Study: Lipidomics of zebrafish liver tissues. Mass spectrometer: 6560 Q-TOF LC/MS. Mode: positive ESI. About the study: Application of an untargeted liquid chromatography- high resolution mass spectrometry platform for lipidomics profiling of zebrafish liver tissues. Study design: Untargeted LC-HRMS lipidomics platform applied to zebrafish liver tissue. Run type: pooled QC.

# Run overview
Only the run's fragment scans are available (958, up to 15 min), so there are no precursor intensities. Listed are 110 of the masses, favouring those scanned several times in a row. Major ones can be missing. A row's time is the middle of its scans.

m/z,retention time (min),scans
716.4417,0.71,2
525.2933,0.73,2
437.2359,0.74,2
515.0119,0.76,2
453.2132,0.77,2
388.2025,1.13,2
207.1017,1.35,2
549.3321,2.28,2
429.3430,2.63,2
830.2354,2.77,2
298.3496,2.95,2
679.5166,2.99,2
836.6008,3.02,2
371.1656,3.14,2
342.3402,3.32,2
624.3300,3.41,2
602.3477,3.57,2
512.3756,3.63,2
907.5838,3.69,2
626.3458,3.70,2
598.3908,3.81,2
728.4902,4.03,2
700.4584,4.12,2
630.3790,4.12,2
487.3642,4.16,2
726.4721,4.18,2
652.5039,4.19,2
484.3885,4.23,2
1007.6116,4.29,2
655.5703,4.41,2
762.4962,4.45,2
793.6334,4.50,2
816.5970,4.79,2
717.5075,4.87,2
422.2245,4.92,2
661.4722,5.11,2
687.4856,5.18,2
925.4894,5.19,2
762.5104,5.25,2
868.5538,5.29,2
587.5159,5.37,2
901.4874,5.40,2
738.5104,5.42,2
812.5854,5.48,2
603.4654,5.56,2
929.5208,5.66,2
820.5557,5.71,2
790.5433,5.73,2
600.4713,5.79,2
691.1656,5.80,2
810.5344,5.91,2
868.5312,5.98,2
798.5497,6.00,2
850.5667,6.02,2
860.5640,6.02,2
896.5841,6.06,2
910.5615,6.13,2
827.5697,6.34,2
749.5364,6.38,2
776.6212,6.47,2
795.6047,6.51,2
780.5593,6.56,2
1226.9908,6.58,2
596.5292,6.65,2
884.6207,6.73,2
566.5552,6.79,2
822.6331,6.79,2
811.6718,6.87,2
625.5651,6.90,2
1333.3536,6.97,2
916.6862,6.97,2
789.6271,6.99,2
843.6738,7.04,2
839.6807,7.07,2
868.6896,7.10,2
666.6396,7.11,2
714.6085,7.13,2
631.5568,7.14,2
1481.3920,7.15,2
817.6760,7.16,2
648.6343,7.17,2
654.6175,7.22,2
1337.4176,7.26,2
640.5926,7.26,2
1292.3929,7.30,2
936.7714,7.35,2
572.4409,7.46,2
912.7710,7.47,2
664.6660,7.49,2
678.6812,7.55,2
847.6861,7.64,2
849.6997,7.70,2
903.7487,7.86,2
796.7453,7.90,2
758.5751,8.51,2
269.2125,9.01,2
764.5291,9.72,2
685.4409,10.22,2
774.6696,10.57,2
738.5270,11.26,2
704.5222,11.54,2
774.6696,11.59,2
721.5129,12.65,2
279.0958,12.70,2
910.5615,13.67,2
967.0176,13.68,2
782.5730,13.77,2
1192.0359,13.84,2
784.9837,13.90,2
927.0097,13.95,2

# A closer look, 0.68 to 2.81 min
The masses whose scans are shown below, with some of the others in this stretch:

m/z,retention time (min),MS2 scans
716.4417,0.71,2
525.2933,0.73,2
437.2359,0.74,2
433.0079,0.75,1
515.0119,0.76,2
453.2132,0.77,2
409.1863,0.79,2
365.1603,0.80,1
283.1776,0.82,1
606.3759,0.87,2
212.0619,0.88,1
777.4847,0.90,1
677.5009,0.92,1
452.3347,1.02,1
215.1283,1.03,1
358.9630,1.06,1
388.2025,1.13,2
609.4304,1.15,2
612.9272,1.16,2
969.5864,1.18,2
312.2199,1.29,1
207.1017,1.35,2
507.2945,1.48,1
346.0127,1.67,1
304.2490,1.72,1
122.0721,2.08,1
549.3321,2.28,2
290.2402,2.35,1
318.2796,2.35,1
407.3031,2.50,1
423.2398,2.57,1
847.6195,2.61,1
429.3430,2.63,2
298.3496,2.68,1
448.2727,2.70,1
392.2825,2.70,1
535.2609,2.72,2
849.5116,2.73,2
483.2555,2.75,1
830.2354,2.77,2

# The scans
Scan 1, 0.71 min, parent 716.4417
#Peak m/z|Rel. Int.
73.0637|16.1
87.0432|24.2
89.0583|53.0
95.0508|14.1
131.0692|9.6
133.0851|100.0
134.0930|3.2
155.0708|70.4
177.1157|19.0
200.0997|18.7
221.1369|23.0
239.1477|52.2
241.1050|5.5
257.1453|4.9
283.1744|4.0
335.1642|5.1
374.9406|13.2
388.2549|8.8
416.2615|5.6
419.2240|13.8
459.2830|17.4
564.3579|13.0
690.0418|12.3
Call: Low-mass fragments fit 155.0708 C8H11O3+, 87.0432 C4H7O2+. Formula: undetermined. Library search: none.

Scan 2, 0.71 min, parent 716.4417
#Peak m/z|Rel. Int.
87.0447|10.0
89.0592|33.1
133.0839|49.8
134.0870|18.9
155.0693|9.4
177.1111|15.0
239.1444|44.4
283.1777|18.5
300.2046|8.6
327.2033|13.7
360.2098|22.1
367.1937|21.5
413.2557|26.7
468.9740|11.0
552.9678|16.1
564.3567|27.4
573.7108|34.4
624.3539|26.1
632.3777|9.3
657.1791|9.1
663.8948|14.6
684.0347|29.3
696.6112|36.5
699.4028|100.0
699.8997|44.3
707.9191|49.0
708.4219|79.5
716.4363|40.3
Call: Low-mass fragments fit 89.0592 C4H9O2+, 87.0447 C4H7O2+. Possible markers: 89.0592 (polyethylene glycol unit). Formula: undetermined. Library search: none.

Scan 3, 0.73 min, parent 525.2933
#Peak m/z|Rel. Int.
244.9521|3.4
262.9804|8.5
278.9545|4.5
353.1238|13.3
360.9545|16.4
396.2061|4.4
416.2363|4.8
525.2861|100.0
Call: Best ion formula, uncertain: C22H46NaO12+. This ion alone may not settle the call.

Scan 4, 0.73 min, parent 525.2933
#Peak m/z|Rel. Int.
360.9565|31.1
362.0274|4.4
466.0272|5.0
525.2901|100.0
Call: Best ion formula, uncertain: C22H46NaO12+. This ion alone may not settle the call.

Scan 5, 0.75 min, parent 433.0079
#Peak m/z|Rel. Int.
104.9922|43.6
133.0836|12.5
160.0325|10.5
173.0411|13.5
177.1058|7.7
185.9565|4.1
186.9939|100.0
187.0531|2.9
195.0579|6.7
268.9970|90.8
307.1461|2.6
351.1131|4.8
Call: Reads as salt cluster ion (C10H15O10Na6+).

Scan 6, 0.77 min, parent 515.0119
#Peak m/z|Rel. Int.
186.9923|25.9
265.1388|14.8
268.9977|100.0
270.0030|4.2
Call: Reads as salt cluster ion (C12H18O12Na7+). This scan alone may not settle the call.

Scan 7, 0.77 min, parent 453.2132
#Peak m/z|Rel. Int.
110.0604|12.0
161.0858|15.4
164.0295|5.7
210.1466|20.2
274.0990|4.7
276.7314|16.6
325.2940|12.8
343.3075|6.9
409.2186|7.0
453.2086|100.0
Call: Losses from the precursor: CO2 to 409.2186. Low-mass fragments fit 110.0604 C6H8NO+. Formula: undetermined. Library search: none.

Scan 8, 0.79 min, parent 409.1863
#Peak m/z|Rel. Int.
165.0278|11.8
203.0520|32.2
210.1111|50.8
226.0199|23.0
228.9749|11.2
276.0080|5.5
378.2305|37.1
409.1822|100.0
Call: Best ion formula, uncertain: C16H34KO9+. This ion alone may not settle the call.

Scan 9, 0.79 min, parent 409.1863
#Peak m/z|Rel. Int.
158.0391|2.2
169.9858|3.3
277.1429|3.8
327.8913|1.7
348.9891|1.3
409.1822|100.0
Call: Best ion formula, uncertain: C16H34KO9+. This ion alone may not settle the call.

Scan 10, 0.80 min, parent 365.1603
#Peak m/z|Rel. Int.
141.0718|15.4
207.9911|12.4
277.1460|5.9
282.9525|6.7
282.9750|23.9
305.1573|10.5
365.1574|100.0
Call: Best ion formula, uncertain: C14H30KO8+. This ion alone may not settle the call.

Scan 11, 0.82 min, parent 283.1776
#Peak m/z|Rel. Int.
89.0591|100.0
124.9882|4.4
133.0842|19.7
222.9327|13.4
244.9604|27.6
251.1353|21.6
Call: Tentatively Hexaethylene glycol, OCCOCCOCCOCCOCCOCCO (C12H26O7, [M+H]+). Likely class: Organooxygen compounds.
Peak assignments:
  89.0591 C4H9O2+
Chance of each structure for C12H26O7 [M+H]+:
  Hexaethylene glycol, OCCOCCOCCOCCOCCOCCO, p=64%
  something else, p=36%

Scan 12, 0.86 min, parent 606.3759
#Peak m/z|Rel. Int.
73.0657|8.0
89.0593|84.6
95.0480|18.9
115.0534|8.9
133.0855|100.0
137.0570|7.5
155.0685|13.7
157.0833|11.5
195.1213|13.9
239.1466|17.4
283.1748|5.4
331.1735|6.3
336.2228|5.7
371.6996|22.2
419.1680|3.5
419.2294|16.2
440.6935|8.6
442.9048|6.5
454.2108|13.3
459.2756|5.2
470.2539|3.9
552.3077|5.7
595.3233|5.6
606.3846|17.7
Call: Low-mass fragments fit 115.0534 C9H7+, 89.0593 C4H9O2+, 73.0657 C4H9O+. Possible markers: 89.0593 (polyethylene glycol unit). Formula: undetermined. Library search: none.

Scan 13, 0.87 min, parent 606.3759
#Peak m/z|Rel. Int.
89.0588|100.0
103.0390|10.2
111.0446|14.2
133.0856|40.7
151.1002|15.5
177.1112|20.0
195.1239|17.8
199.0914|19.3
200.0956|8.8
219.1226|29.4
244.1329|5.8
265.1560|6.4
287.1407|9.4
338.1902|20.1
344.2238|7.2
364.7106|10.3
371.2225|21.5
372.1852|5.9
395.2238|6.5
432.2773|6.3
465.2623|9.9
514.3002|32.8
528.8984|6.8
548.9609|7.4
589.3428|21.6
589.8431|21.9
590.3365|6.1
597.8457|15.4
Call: Losses from the precursor: NH3 to 589.3428. Low-mass fragments fit 111.0446 C6H7O2+, 103.0390 C4H7O3+, 89.0588 C4H9O2+. Possible markers: 89.0588 (polyethylene glycol unit). Formula: undetermined. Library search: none.

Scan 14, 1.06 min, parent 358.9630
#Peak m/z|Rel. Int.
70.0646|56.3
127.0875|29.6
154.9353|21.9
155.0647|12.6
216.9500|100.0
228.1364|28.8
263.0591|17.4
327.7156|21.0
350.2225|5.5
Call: Low-mass fragments fit 127.0875 C6H11N2O+, 70.0646 C4H8N+. Possible markers: 70.0646 (proline immonium). Formula: undetermined. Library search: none.

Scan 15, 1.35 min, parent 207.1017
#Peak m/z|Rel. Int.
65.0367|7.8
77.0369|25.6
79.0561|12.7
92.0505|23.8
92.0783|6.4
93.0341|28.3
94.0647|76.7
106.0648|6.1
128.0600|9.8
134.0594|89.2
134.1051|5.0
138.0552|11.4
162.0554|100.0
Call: Low-mass fragments fit 138.0552 C7H8NO2+, 93.0341 C6H5O+. Formula: undetermined. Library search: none.

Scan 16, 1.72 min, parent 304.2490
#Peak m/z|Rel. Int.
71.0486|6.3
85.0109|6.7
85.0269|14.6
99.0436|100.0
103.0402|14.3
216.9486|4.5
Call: Ranked ion formulas (unconfirmed): C16H34NO4+, score 0.10. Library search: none.

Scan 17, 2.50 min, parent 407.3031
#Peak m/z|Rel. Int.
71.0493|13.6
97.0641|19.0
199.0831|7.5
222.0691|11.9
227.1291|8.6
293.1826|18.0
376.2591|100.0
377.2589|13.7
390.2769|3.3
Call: Losses from the precursor: CH5N to 376.2591. Ranked ion formulas (unconfirmed): C22H39N4O3+, score 0.24. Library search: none.

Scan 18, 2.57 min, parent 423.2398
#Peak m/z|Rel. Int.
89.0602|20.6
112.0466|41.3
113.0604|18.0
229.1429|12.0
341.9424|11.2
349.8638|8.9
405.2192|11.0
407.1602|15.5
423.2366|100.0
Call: Low-mass fragments fit 113.0604 C6H9O2+, 89.0602 C4H9O2+. Possible markers: 89.0602 (polyethylene glycol unit). Formula: undetermined. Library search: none.

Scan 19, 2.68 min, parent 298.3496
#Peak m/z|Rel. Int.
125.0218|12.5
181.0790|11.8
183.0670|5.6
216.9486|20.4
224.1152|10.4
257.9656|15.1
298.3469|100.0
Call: Best ion formula, uncertain: C20H44N+.

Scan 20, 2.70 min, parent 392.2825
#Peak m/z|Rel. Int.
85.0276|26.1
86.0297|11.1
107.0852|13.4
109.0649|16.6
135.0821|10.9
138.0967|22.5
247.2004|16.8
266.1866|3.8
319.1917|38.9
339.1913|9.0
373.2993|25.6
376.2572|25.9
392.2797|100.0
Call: Low-mass fragments fit 107.0852 C8H11+, 85.0276 C4H5O2+. Formula: undetermined. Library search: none.

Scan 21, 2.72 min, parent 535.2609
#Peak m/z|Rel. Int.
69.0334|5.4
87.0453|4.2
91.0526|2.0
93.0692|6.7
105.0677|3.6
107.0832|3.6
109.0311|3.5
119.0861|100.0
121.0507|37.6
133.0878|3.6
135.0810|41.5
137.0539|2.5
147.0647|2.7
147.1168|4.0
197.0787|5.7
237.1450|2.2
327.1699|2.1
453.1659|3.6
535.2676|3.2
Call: Low-mass fragments fit 135.0810 C9H11O+, 119.0861 C9H11+, 93.0692 C7H9+. Ranked ion formulas (unconfirmed): C32H36N2NaO4+, score 0.41. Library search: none.

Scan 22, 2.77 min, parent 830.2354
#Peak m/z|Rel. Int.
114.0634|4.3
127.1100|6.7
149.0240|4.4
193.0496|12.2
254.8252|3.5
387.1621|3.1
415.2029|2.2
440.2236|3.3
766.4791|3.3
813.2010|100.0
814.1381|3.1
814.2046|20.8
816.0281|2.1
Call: Tentatively O=C1OCCOCCOC(=O)c2ccc(cc2)C(=O)OCCOC(=O)c2ccc(cc2)C(=O)OCCOC(=O)c2ccc(cc2)C(=O)OCCOC(=O)c2ccc1cc2 (C42H36O17, [M+NH4]+).
Peak assignments:
  813.2010 C42H37O17+ loss of NH3
  193.0496 C10H9O4+
  149.0240 C8H5O3+
Chance of each structure for C42H36O17 [M+NH4]+:
  O=C1OCCOCCOC(=O)c2ccc(cc2)C(=O)OCCOC(=O)c2ccc(cc2)C(=O)OCCOC(=O)c2ccc(cc2)C(=O)OCCOC(=O)c2ccc1cc2, p=52%
  something else, p=48%

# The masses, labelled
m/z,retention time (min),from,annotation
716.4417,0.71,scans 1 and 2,unlabelled
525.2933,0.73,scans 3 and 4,tentatively C22H46NaO12+
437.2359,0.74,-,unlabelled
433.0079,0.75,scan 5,probably a salt cluster ion
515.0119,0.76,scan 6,probably a salt cluster ion
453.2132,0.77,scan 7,unlabelled
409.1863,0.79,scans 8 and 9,tentatively C16H34KO9+
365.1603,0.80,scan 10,tentatively C14H30KO8+
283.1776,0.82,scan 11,"tentatively Hexaethylene glycol, C12H26O7 [M+H]+, usually a lab contaminant"
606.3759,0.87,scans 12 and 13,unlabelled
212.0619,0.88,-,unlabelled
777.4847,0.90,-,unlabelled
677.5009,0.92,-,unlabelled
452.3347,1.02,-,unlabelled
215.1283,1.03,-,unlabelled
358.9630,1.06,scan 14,unlabelled
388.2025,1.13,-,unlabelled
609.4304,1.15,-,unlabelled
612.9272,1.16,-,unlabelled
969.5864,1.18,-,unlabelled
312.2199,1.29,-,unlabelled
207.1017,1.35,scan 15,unlabelled
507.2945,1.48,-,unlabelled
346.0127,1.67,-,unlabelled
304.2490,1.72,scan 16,unlabelled
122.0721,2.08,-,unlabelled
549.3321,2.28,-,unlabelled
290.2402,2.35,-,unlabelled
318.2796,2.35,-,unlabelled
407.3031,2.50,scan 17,unlabelled
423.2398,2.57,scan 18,unlabelled
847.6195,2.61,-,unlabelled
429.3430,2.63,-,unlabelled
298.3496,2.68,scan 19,tentatively C20H44N+
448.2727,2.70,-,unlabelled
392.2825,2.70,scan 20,unlabelled
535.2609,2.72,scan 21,unlabelled
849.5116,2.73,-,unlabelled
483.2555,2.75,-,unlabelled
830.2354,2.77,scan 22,"tentatively O=C1OCCOCCOC(=O)c2ccc(cc2)C(=O)OCCOC(=O)c2ccc(cc2)C(=O)OCCOC(=O)c2ccc(cc2)C(=O)OCCOC(=O)c2ccc1cc2, C42H36O17 [M+NH4]+, usually a lab contaminant"